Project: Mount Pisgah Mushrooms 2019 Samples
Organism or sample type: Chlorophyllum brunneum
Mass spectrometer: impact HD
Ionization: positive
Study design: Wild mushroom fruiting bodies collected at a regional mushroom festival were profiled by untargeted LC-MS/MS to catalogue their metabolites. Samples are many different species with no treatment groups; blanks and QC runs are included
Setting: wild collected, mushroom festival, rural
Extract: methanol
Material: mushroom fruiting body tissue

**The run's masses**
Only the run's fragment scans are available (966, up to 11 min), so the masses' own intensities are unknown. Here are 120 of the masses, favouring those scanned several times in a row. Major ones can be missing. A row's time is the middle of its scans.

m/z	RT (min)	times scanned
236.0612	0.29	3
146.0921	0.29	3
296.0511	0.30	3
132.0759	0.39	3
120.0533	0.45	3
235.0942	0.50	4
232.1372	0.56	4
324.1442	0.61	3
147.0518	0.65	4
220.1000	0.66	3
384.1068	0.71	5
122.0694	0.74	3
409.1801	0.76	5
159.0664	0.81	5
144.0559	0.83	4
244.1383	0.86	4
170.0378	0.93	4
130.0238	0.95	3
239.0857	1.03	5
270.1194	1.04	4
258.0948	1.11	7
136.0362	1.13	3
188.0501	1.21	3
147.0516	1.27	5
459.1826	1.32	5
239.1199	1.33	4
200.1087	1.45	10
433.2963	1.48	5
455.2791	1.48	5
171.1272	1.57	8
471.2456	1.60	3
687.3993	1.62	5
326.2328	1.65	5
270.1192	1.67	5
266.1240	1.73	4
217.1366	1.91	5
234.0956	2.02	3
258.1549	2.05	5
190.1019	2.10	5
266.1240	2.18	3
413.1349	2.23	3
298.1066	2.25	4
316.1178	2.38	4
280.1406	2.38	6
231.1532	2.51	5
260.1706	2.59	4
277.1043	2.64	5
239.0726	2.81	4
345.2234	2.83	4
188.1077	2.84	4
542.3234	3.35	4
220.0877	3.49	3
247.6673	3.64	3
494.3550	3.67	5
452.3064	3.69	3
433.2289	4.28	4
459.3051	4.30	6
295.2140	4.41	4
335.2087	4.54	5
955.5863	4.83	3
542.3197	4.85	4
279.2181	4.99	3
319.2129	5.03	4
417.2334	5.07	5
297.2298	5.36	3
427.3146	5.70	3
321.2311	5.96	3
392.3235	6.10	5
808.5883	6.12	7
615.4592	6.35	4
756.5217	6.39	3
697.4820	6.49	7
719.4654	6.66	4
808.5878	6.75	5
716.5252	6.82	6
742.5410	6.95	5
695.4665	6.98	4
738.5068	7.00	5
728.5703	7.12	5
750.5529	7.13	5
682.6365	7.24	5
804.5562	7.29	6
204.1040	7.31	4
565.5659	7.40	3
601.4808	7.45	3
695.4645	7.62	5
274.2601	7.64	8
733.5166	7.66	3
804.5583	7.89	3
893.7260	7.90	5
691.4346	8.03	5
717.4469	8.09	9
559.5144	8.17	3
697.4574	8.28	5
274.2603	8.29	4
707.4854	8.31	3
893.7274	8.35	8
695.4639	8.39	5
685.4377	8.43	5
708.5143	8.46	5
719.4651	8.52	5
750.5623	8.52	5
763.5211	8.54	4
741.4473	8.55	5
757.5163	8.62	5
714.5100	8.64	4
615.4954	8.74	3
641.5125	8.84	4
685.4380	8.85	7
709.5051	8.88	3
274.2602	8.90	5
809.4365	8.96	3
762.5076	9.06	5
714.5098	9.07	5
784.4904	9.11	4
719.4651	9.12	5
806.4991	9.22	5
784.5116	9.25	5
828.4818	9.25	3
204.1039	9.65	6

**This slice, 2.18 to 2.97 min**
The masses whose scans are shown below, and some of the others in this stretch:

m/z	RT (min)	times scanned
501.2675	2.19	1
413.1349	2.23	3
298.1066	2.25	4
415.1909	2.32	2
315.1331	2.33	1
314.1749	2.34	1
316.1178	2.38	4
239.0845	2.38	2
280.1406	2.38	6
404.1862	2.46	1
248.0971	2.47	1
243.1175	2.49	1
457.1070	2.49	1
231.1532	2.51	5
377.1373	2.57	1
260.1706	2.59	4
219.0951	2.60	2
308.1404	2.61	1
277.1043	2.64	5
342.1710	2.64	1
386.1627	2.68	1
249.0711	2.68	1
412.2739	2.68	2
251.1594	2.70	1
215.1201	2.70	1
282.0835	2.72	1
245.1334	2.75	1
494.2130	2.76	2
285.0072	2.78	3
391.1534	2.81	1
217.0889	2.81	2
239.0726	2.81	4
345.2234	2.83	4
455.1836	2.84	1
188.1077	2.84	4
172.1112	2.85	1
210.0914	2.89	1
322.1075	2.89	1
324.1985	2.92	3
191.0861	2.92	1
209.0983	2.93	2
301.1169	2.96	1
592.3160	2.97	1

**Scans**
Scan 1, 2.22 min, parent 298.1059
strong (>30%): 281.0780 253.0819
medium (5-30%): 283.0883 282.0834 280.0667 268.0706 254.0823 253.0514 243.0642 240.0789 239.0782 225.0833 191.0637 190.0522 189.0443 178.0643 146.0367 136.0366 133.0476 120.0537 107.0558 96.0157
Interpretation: Ion formula probably C15H17NNaO4+.

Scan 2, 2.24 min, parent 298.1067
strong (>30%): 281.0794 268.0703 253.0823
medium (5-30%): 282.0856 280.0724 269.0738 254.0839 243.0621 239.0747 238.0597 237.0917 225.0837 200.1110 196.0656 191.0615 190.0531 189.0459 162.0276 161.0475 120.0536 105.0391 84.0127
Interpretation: Formula candidates: C10H21NO7P+ 0.22. Neutral losses: NH3 to 281.0794.

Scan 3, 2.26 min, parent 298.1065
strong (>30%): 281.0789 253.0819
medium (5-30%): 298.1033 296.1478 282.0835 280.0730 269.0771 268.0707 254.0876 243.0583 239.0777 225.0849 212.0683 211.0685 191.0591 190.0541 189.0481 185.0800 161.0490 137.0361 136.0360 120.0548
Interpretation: Neutral losses: NH3 to 281.0789. Small ions: 120.0548 C6H6N3+.

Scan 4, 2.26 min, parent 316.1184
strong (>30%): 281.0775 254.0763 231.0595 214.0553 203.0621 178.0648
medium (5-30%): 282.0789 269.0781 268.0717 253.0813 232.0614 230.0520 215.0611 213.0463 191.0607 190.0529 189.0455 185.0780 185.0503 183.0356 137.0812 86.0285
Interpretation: Ion formula probably C17H18NO5+. Some main peaks are unassigned, so the spectrum may be mixed.

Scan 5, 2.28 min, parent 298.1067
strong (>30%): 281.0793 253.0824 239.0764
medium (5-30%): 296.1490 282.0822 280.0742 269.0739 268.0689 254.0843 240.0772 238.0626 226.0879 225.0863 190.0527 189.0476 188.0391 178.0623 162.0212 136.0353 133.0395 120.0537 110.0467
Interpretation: Neutral losses: NH3 to 281.0793.

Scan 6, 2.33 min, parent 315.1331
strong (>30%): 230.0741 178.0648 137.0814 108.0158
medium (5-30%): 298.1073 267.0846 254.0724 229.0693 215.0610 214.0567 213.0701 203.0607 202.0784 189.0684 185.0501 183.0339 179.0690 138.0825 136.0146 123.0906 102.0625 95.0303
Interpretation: Ion formula probably C15H20N2NaO4+. This scan alone may not settle the call.
Assigned peaks: 178.0648 = C13H8N+ | 137.0814 = C5H13O4+ | 136.0146 = C7H4O3+•

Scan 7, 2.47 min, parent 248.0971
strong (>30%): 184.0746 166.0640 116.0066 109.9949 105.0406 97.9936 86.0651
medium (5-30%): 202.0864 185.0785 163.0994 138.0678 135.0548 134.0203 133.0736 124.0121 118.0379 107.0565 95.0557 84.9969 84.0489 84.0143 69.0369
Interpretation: Not annotated.

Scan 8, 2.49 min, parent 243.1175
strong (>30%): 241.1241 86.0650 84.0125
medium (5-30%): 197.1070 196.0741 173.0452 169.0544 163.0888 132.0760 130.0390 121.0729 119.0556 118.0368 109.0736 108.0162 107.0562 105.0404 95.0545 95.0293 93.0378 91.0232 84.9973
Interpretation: No annotation.

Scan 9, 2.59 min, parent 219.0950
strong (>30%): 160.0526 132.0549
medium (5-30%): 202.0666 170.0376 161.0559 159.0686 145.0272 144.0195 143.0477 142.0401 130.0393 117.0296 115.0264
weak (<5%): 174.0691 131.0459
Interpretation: Unknown.

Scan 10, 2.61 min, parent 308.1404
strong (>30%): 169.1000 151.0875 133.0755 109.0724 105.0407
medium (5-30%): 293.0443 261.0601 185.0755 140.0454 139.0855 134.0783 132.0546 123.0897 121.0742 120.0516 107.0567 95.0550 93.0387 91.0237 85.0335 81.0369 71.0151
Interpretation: Small ions: 133.0755 C8H9N2+.

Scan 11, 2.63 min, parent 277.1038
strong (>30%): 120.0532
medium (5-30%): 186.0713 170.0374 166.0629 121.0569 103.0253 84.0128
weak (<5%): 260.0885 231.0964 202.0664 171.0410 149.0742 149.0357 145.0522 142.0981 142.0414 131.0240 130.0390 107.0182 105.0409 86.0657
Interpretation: Formula candidates: C10H17N2O7+ 0.18.

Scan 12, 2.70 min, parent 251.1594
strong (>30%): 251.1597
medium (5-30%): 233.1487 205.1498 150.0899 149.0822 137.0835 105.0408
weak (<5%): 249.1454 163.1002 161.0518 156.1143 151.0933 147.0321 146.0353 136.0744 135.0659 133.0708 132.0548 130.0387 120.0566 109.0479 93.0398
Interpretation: Neutral losses: H2O to 233.1487. Small ions: 132.0548 C7H6N3+.

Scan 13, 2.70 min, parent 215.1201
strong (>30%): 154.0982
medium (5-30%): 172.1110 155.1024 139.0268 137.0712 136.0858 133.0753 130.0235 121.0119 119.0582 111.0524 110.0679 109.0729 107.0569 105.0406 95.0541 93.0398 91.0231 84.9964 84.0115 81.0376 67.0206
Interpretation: Small ions: 137.0712 C7H9N2O+.

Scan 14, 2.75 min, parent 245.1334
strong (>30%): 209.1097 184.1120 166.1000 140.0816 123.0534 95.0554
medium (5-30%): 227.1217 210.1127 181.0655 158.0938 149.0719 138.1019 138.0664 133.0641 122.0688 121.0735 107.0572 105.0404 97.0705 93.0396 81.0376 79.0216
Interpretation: Neutral losses: H2O to 227.1217.

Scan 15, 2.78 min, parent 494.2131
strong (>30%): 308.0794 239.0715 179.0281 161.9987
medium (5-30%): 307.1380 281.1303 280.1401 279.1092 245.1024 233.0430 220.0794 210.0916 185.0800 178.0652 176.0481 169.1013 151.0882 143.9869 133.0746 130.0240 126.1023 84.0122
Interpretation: Small ions: 169.1013 C13H13+, 126.1023 C6H12N3+.

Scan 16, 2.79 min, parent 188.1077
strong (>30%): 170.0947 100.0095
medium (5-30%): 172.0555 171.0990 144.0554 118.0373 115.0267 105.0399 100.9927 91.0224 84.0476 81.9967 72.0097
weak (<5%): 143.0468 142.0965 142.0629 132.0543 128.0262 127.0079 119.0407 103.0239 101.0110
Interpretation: Ion formula probably C12H14NO+. Some main peaks are unassigned, so the spectrum may be mixed.

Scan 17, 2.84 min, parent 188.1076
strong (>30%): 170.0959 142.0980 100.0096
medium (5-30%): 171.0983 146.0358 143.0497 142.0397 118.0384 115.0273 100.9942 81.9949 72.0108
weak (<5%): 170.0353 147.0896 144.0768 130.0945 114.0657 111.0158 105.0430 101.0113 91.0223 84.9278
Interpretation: Ion formula probably C12H14NO+. Some main peaks are unassigned, so the spectrum may be mixed.

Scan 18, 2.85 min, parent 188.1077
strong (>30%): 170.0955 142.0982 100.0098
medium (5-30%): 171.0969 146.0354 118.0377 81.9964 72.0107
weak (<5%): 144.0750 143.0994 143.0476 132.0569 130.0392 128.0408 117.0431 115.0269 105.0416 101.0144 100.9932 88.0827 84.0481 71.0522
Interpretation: Ion formula probably C12H14NO+.

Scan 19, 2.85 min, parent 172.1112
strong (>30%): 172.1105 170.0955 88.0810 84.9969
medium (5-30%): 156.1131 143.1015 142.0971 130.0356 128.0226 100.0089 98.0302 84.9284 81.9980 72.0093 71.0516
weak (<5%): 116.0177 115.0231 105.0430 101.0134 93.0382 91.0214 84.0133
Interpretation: Small ions: 170.0955 C12H12N+.

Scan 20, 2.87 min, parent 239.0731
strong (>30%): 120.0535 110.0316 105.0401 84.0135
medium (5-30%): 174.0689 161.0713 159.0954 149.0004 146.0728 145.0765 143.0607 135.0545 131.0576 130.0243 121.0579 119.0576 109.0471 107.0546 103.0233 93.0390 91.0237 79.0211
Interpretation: No annotation.

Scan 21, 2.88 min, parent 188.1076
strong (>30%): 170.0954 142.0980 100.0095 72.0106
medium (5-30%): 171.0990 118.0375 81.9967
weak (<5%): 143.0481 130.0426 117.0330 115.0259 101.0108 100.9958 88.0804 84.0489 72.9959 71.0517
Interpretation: Ion formula probably C12H14NO+. Some main peaks are unassigned, so the spectrum may be mixed.

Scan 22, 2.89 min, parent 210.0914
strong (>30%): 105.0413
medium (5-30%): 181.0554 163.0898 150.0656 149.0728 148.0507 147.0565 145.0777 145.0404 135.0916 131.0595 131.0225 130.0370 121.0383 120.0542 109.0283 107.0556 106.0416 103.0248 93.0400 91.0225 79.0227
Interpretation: Small ions: 135.0916 C8H11N2+.

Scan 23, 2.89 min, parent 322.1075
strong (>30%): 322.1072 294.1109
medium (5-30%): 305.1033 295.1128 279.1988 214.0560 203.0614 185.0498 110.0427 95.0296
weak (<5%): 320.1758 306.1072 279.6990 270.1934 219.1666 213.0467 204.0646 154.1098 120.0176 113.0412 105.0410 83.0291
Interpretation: Ion formula probably C19H16NO4+.
Assigned peaks: 322.1072 = C19H16NO4+ (precursor) | 305.1033 = C19H15NO3+• | 294.1109 = C18H16NO3+ (loss of CO)

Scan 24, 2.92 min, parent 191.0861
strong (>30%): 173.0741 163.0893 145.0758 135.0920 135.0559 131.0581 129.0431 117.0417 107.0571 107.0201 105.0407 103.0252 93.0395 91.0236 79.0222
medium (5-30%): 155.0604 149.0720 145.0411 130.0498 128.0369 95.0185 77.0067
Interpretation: Neutral losses: H2O to 173.0741.

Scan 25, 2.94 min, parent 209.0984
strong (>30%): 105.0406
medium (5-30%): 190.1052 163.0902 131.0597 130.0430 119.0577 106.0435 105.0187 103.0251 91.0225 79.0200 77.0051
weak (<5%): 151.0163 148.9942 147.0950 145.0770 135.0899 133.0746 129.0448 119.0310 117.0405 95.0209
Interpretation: Not annotated.

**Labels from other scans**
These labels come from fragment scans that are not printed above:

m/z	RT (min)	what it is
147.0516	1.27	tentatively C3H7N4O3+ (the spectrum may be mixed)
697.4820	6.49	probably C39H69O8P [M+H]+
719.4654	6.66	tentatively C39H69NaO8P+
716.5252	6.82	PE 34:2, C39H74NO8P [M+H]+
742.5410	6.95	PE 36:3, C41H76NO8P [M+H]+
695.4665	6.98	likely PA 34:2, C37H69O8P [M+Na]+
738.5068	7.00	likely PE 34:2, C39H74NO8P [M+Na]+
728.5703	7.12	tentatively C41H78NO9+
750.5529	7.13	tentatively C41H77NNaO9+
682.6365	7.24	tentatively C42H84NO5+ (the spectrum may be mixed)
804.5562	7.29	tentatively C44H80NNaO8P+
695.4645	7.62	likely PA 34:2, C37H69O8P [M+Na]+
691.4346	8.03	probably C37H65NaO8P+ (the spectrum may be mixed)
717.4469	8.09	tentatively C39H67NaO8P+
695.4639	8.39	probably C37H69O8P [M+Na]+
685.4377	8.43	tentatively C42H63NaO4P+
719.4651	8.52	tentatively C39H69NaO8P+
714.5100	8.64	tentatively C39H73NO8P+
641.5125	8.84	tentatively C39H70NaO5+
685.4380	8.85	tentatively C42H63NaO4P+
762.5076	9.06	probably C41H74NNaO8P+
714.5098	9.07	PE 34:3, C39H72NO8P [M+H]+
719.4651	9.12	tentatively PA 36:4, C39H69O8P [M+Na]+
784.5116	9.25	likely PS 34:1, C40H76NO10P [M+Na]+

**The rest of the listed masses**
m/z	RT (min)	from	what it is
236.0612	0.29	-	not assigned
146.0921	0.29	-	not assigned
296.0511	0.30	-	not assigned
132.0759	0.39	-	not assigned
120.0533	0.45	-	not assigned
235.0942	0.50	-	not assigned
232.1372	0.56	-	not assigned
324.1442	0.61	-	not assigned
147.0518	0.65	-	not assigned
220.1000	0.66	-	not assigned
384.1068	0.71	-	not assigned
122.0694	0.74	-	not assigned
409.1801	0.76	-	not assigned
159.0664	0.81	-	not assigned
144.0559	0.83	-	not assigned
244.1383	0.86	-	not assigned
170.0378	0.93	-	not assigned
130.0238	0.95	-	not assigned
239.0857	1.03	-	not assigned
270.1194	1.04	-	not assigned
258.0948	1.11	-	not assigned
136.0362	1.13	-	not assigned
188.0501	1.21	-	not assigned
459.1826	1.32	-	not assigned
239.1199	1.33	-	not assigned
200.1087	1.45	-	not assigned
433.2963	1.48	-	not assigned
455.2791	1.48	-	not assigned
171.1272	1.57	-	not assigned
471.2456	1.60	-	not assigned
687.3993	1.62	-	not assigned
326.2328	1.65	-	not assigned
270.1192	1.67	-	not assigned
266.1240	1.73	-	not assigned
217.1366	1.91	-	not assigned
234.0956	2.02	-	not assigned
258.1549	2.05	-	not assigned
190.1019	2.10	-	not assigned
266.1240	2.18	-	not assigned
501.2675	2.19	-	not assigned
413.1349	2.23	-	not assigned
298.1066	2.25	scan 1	tentatively C15H17NNaO4+
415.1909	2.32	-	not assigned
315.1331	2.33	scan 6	tentatively C15H20N2NaO4+
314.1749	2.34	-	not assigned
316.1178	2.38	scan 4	tentatively C17H18NO5+ (the spectrum may be mixed)
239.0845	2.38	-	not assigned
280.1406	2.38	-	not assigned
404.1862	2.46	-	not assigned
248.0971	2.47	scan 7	not assigned
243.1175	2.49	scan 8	not assigned
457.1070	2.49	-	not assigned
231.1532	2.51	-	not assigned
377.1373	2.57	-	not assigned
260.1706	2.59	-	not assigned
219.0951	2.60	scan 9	not assigned
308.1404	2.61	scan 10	not assigned
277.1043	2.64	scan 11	not assigned
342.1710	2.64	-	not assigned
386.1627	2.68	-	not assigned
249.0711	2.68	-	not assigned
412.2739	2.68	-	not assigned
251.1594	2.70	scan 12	not assigned
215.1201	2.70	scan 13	not assigned
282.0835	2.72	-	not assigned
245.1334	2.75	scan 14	not assigned
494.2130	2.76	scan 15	not assigned
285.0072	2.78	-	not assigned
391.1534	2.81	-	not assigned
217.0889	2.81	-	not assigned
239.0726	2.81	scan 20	not assigned
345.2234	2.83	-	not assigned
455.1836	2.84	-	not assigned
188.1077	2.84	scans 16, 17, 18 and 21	tentatively C12H14NO+ (the spectrum may be mixed)
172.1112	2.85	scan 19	not assigned
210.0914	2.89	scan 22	not assigned
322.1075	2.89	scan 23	tentatively C19H16NO4+
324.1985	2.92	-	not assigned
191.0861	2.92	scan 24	not assigned
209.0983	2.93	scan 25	not assigned
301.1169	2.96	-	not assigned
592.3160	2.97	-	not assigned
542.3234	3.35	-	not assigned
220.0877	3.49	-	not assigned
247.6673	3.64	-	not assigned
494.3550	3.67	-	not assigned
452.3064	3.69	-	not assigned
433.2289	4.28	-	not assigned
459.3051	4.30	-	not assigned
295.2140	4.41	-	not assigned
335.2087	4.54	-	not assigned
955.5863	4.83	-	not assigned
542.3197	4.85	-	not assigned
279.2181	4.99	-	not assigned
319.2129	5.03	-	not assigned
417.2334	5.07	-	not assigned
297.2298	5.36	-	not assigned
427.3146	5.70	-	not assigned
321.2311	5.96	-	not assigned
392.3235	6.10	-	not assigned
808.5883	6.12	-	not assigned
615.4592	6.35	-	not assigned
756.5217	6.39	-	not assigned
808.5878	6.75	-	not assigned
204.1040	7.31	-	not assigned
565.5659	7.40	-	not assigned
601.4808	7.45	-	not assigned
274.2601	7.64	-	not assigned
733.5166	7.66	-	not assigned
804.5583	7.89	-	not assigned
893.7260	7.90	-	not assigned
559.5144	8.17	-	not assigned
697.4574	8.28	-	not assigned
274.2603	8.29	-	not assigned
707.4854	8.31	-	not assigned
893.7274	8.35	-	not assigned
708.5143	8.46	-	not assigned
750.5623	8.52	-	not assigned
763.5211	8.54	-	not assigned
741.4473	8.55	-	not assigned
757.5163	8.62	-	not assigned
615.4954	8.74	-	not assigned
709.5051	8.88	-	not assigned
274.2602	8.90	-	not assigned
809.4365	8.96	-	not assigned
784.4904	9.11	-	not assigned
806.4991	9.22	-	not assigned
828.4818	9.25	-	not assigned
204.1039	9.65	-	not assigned